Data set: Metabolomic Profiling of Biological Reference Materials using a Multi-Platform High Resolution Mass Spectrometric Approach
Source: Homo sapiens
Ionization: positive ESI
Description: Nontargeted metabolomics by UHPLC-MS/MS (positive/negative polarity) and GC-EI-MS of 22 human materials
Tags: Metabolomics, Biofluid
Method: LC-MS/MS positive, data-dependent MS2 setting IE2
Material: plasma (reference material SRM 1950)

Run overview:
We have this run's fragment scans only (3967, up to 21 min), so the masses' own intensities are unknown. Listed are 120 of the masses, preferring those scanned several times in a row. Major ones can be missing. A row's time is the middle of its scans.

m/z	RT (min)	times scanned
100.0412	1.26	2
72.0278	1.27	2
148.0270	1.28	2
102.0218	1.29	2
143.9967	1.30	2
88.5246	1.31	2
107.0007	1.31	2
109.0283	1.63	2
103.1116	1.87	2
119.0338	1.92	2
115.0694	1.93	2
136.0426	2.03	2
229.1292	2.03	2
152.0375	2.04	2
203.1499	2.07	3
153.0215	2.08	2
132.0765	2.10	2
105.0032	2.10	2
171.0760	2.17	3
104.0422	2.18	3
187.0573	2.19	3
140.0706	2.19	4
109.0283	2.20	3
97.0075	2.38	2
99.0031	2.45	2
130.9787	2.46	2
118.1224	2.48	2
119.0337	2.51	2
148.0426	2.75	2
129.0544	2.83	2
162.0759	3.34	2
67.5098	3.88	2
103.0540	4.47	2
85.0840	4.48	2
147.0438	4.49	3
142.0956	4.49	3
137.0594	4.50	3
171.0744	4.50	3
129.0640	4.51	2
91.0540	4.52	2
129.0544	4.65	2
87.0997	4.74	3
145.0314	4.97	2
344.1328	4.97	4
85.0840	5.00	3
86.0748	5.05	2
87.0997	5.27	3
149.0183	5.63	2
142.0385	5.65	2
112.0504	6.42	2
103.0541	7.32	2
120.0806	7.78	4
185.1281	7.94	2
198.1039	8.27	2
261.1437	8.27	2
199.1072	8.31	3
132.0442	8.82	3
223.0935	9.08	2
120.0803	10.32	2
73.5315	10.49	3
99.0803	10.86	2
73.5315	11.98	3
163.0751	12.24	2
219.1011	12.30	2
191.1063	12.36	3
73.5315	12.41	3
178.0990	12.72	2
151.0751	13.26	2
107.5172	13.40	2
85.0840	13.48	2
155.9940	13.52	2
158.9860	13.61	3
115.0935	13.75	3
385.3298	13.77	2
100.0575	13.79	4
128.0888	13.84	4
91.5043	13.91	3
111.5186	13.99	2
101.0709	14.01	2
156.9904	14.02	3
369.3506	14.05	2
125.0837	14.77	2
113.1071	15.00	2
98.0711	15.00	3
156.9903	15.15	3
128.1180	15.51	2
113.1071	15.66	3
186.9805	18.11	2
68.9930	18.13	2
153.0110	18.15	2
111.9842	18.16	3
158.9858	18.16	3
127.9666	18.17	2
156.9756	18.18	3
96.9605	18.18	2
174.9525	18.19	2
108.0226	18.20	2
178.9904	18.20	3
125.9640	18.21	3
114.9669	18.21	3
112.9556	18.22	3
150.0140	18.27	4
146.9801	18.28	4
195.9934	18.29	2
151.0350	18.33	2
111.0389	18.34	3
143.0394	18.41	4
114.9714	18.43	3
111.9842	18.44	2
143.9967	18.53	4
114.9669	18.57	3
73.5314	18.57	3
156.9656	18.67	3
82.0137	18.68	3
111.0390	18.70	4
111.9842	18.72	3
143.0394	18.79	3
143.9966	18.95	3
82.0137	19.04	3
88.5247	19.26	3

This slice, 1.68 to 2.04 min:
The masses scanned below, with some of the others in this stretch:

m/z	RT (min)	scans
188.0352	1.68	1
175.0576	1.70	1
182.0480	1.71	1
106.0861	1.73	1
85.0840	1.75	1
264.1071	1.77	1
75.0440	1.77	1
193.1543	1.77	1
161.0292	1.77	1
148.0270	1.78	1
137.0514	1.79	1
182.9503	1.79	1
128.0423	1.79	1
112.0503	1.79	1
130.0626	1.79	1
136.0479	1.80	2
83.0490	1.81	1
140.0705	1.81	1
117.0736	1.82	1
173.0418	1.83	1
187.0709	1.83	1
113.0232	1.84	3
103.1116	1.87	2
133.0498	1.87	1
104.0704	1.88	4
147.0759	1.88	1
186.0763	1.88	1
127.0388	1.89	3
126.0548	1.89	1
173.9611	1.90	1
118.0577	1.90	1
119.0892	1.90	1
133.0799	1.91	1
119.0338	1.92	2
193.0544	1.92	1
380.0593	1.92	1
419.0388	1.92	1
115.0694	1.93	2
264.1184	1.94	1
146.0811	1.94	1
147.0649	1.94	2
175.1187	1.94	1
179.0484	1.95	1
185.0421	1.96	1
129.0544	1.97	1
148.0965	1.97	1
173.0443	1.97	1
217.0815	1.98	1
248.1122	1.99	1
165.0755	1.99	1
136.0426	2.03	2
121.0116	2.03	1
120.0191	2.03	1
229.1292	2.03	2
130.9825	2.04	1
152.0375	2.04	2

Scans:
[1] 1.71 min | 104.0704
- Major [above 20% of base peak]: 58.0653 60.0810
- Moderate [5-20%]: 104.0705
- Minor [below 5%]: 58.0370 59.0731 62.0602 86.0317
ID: Likely formula C4H9NO2 ([M+H]+, ion C4H10NO2+).
Annotated peaks: m/z 104.0705 C4H10NO2+ (precursor) | m/z 62.0602 C2H8NO+ | m/z 60.0810 C3H10N+ | m/z 58.0653 C3H8N+

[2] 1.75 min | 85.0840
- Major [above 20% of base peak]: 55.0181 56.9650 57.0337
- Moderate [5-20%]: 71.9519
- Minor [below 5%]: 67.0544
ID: Ion formula probably C5H10N+. What was isolated is the M+1 isotope of that ion.

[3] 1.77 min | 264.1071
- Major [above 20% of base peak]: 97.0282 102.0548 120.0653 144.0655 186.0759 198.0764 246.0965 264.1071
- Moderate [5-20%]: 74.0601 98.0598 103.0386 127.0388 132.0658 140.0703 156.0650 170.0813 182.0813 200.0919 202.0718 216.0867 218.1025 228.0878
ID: Ion formula C10H18NO7+; adduct and structure open.
Annotated peaks: m/z 264.1071 C10H18NO7+ (precursor) | m/z 246.0965 C10H16NO6+ | m/z 218.1025 C9H16NO5+ | m/z 216.0867 C9H14NO5+ | m/z 200.0919 C9H14NO4+ | m/z 198.0764 C9H12NO4+ | m/z 186.0759 C8H12NO4+ | m/z 182.0813 C9H12NO3+ | m/z 170.0813 C8H12NO3+ | m/z 156.0650 C7H10NO3+ | m/z 144.0655 C6H10NO3+ | m/z 140.0703 C7H10NO2+ | m/z 132.0658 C5H10NO3+ | m/z 127.0388 C6H7O3+ | m/z 120.0653 C4H10NO3+ | m/z 103.0386 C4H7O3+ | m/z 102.0548 C4H8NO2+ | m/z 98.0598 C5H8NO+ | m/z 97.0282 C5H5O2+ | m/z 74.0601 C3H8NO+

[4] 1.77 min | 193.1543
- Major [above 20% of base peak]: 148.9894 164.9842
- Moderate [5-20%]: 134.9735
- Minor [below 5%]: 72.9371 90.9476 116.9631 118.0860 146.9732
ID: Ion formula probably C8H21N2O3+. Another ion of the same compound would help confirm this. Some main peaks are unassigned, so the spectrum may be mixed.

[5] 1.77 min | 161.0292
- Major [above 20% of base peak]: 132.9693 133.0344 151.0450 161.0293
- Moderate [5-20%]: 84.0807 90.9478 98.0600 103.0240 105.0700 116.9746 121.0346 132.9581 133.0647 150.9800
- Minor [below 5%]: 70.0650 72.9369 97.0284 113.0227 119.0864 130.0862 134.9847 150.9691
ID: Likely magnesium adduct ion: MgC4H9O5+. A better scan would help confirm this.

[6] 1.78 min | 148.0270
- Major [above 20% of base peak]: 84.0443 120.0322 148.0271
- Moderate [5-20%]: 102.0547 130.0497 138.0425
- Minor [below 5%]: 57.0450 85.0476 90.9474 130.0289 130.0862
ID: Ion formula probably C5H7KN3+. Another ion of the same compound would help confirm this.

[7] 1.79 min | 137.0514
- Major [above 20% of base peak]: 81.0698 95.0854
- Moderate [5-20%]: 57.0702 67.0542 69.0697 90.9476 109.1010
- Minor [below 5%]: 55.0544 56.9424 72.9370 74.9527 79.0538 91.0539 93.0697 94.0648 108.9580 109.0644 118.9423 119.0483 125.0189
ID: By mass alone: 57.0702 C4H9+. No formula scored well. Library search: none.

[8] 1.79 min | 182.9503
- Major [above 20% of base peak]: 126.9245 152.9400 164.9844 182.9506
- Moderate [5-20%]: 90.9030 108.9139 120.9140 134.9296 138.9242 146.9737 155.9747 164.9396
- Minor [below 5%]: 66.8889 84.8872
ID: Reads as inorganic or metal-containing ion.

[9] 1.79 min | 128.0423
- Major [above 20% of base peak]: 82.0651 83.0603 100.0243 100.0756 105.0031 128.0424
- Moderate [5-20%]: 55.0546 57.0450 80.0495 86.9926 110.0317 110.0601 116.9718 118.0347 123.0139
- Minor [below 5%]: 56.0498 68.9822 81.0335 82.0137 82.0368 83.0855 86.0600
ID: By mass alone: 57.0450 C2H5N2+, 55.0546 C4H7+. No formula scored well. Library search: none.

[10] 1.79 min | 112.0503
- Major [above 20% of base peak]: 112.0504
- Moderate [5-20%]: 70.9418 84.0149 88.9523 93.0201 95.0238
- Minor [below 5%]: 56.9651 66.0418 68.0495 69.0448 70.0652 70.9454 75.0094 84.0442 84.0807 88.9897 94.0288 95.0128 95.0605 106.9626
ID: Likely formula C4H5N3O ([M+H]+, ion C4H6N3O+).

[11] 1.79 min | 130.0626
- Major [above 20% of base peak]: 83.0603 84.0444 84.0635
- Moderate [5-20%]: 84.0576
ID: Losses from the precursor: CH2O2 to 84.0576. By mass alone: 84.0444 C4H6NO+, 83.0603 C4H7N2+. Possible markers: 84.0444 (glutamate or glutamine fragment). No formula scored well. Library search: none.

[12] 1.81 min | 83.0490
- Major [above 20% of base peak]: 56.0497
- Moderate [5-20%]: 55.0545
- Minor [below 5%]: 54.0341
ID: Ion formula C5H7O+; adduct and structure open. A better scan would help confirm this.

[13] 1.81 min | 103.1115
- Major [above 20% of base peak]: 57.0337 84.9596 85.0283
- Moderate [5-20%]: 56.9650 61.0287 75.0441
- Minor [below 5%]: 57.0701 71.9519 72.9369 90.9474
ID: Likely formula C6H14O ([M+H]+, ion C6H15O+). Some main peaks are unassigned, so the spectrum may be mixed.

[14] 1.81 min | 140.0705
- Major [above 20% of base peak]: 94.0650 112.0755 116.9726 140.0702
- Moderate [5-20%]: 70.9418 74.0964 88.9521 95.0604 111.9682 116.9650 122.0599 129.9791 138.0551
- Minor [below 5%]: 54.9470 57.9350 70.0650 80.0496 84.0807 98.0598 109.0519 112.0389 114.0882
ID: Ion formula probably C7H10NO2+.
Annotated peaks: m/z 140.0702 C7H10NO2+ (precursor) | m/z 122.0599 C7H8NO+ | m/z 112.0755 C6H10NO+ | m/z 112.0389 C5H6NO2+ | m/z 98.0598 C5H8NO+ | m/z 94.0650 C6H8N+ | m/z 80.0496 C5H6N+

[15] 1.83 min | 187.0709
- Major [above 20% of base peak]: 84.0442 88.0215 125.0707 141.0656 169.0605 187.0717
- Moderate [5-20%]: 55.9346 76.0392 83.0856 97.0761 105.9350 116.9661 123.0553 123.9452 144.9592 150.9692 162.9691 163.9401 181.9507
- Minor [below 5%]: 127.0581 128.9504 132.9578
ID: Likely formula C7H10N2O4 ([M+H]+, ion C7H11N2O4+).
Possible structures for C7H10N2O4 [M+H]+ (probability): 2,3-dihydroxy-3-(1-methylimidazol-4-yl)propanoic acid, Cn1cnc(C(O)C(O)C(=O)O)c1: 7% | Pyroglutamylglycine, O=C(O)CNC(=O)C1CCC(O)=N1: 4% | none of these: 89%
Annotated peaks: m/z 187.0717 C7H11N2O4+ (precursor) | m/z 169.0605 C7H9N2O3+ | m/z 141.0656 C6H9N2O2+ | m/z 125.0707 C6H9N2O+ | m/z 123.0553 C6H7N2O+ | m/z 97.0761 C5H9N2+ | m/z 84.0442 C4H6NO+ | m/z 83.0856 C6H11+ | m/z 76.0392 C2H6NO2+

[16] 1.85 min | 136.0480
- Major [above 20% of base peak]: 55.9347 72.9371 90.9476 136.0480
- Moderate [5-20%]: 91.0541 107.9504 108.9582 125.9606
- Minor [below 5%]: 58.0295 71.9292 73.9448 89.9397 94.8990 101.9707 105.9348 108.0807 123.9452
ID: Ion formula C4H7N3NaO+; adduct and structure open. Another ion of the same compound would help confirm this.

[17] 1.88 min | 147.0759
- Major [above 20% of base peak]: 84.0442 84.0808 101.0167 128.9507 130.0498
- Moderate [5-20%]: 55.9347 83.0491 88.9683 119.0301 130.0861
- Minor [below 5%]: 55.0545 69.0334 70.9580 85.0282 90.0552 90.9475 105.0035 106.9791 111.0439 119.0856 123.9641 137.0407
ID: Comes out with scan 13, and the two masses fit one molecule, C6H14O, as [M+H]+ there and [M+2Na-H]+ here. Without that clue: Ion formula probably C5H11N2O3+.

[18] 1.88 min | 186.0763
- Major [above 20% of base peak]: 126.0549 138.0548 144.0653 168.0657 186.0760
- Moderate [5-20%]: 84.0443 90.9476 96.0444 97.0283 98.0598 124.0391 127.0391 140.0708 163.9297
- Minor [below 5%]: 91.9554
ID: Ion formula C8H12NO4+; adduct and structure open. Class: Organooxygen compounds.
Annotated peaks: m/z 186.0760 C8H12NO4+ (precursor) | m/z 168.0657 C8H10NO3+ | m/z 144.0653 C6H10NO3+ | m/z 140.0708 C7H10NO2+ | m/z 138.0548 C7H8NO2+ | m/z 127.0391 C6H7O3+ | m/z 126.0549 C6H8NO2+ | m/z 124.0391 C6H6NO2+ | m/z 98.0598 C5H8NO+ | m/z 97.0283 C5H5O2+ | m/z 96.0444 C5H6NO+ | m/z 84.0443 C4H6NO+

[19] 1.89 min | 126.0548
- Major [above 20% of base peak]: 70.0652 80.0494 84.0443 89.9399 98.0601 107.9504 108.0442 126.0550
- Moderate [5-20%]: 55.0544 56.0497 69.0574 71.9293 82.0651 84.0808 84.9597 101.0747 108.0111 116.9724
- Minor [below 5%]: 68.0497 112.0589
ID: Ion formula C6H8NO2+; adduct and structure open. May be an in-source fragment.
Annotated peaks: m/z 126.0550 C6H8NO2+ (precursor) | m/z 108.0442 C6H6NO+ | m/z 98.0601 C5H8NO+ | m/z 84.0443 C4H6NO+ | m/z 82.0651 C5H8N+ | m/z 80.0494 C5H6N+ | m/z 70.0652 C4H8N+ | m/z 68.0497 C4H6N+ | m/z 56.0497 C3H6N+ | m/z 55.0544 C4H7+

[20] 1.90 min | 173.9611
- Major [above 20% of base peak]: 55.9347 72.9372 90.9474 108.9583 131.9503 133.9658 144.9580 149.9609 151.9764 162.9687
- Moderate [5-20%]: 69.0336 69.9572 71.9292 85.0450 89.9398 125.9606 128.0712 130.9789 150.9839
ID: Reads as inorganic or metal-containing ion.

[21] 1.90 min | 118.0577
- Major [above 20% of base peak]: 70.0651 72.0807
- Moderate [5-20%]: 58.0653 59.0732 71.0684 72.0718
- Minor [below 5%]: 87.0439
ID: By mass alone: 72.0807 C4H10N+, 70.0651 C4H8N+, 58.0653 C3H8N+. Possible markers: 70.0651 (proline immonium). No formula scored well. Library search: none.

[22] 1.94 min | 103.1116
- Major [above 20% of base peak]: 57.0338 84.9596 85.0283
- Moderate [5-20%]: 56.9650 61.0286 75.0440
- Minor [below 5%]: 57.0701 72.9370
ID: Likely formula C6H14O ([M+H]+, ion C6H15O+). Some main peaks are unassigned, so the spectrum may be mixed.

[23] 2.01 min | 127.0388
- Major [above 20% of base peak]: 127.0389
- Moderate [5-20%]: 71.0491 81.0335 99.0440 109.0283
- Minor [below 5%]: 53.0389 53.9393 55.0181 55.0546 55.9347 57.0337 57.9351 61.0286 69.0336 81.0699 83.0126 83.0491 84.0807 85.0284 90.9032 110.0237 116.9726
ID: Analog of patulin (O=C1C=C2C(=CCOC2O)O1); mass difference -27.9949, -CO. So [M+H]+ of C6H6O3. The scaffold is a hypothesis.
Annotated peaks: m/z 127.0389 C6H7O3+ (precursor) | m/z 109.0283 C6H5O2+ | m/z 99.0440 C5H7O2+ | m/z 85.0284 C4H5O2+ | m/z 83.0491 C5H7O+ | m/z 83.0126 C4H3O2+ | m/z 81.0335 C5H5O+ | m/z 71.0491 C4H7O+ | m/z 57.0337 C3H5O+ | m/z 55.0546 C4H7+ | m/z 55.0181 C3H3O+ | m/z 53.0389 C4H5+

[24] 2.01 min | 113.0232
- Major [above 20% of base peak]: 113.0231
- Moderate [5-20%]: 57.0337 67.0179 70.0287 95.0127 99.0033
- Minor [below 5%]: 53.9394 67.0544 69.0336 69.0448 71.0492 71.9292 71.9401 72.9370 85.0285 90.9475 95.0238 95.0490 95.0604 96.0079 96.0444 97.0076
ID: Ion formula C5H5O3+; adduct and structure open. A better scan would help confirm this.

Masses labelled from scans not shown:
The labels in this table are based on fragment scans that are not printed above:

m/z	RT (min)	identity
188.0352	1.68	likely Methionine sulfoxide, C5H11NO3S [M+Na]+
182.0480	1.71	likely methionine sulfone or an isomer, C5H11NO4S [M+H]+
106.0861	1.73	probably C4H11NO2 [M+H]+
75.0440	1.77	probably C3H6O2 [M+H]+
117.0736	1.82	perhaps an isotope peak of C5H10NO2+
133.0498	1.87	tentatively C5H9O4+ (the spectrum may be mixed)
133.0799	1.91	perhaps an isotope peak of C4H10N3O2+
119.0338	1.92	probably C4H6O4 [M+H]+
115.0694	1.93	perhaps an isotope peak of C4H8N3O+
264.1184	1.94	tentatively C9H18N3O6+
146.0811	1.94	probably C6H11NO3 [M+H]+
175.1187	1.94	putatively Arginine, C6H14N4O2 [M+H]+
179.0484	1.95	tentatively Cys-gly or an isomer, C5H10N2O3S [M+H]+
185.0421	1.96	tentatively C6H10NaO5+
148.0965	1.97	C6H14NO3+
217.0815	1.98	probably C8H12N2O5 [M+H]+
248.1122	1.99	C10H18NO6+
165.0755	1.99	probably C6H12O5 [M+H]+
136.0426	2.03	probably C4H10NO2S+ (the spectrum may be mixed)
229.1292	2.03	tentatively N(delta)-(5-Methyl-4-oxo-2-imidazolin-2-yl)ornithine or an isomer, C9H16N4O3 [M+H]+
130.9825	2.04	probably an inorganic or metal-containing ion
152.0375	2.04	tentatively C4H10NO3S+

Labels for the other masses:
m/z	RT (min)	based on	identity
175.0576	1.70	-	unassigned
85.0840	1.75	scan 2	perhaps an isotope peak of C5H10N+
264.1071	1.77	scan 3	C10H18NO7+
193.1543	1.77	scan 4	tentatively C8H21N2O3+ (the spectrum may be mixed)
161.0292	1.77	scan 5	probably a magnesium adduct ion
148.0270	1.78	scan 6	tentatively C5H7KN3+
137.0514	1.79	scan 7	unassigned
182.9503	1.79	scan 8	probably an inorganic or metal-containing ion
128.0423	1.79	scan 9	unassigned
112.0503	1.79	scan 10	probably C4H5N3O [M+H]+
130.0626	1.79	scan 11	unassigned
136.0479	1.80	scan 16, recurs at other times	probably C4H7N3NaO+ (perhaps background, or a peak's tail)
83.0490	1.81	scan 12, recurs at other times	probably C5H7O+ (perhaps background, or a peak's tail)
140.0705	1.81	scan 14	tentatively C7H10NO2+
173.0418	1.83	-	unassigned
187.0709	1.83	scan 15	probably C7H10N2O4 [M+H]+
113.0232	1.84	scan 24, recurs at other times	probably C5H5O3+ (perhaps background, or a peak's tail)
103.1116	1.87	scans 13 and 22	probably C6H14O [M+H]+ (the spectrum may be mixed)
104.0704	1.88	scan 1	probably C4H9NO2 [M+H]+
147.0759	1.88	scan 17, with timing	tentatively C5H11N2O3+, though it may just be [M+2Na-H]+ of the molecule that gives 103.1116 (C6H14O)
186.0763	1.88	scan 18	C8H12NO4+
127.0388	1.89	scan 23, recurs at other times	probably C6H6O3 [M+H]+ (perhaps background, or a peak's tail)
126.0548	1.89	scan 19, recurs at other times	C6H8NO2+ (perhaps background, or a peak's tail)
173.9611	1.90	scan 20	probably an inorganic or metal-containing ion
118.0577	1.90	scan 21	unassigned
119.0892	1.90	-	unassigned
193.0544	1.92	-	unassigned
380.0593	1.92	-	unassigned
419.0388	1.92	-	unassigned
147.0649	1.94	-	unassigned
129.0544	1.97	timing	probably [M+H-2H2O]+ of the molecule that gives 165.0755 (C6H12O5)
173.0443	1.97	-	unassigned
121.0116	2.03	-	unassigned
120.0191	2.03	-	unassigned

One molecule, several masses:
- At 1.99 min, 2 masses probably come from one molecule, C6H12O5: 165.0755 [M+H]+ and 129.0544 [M+H-2H2O]+.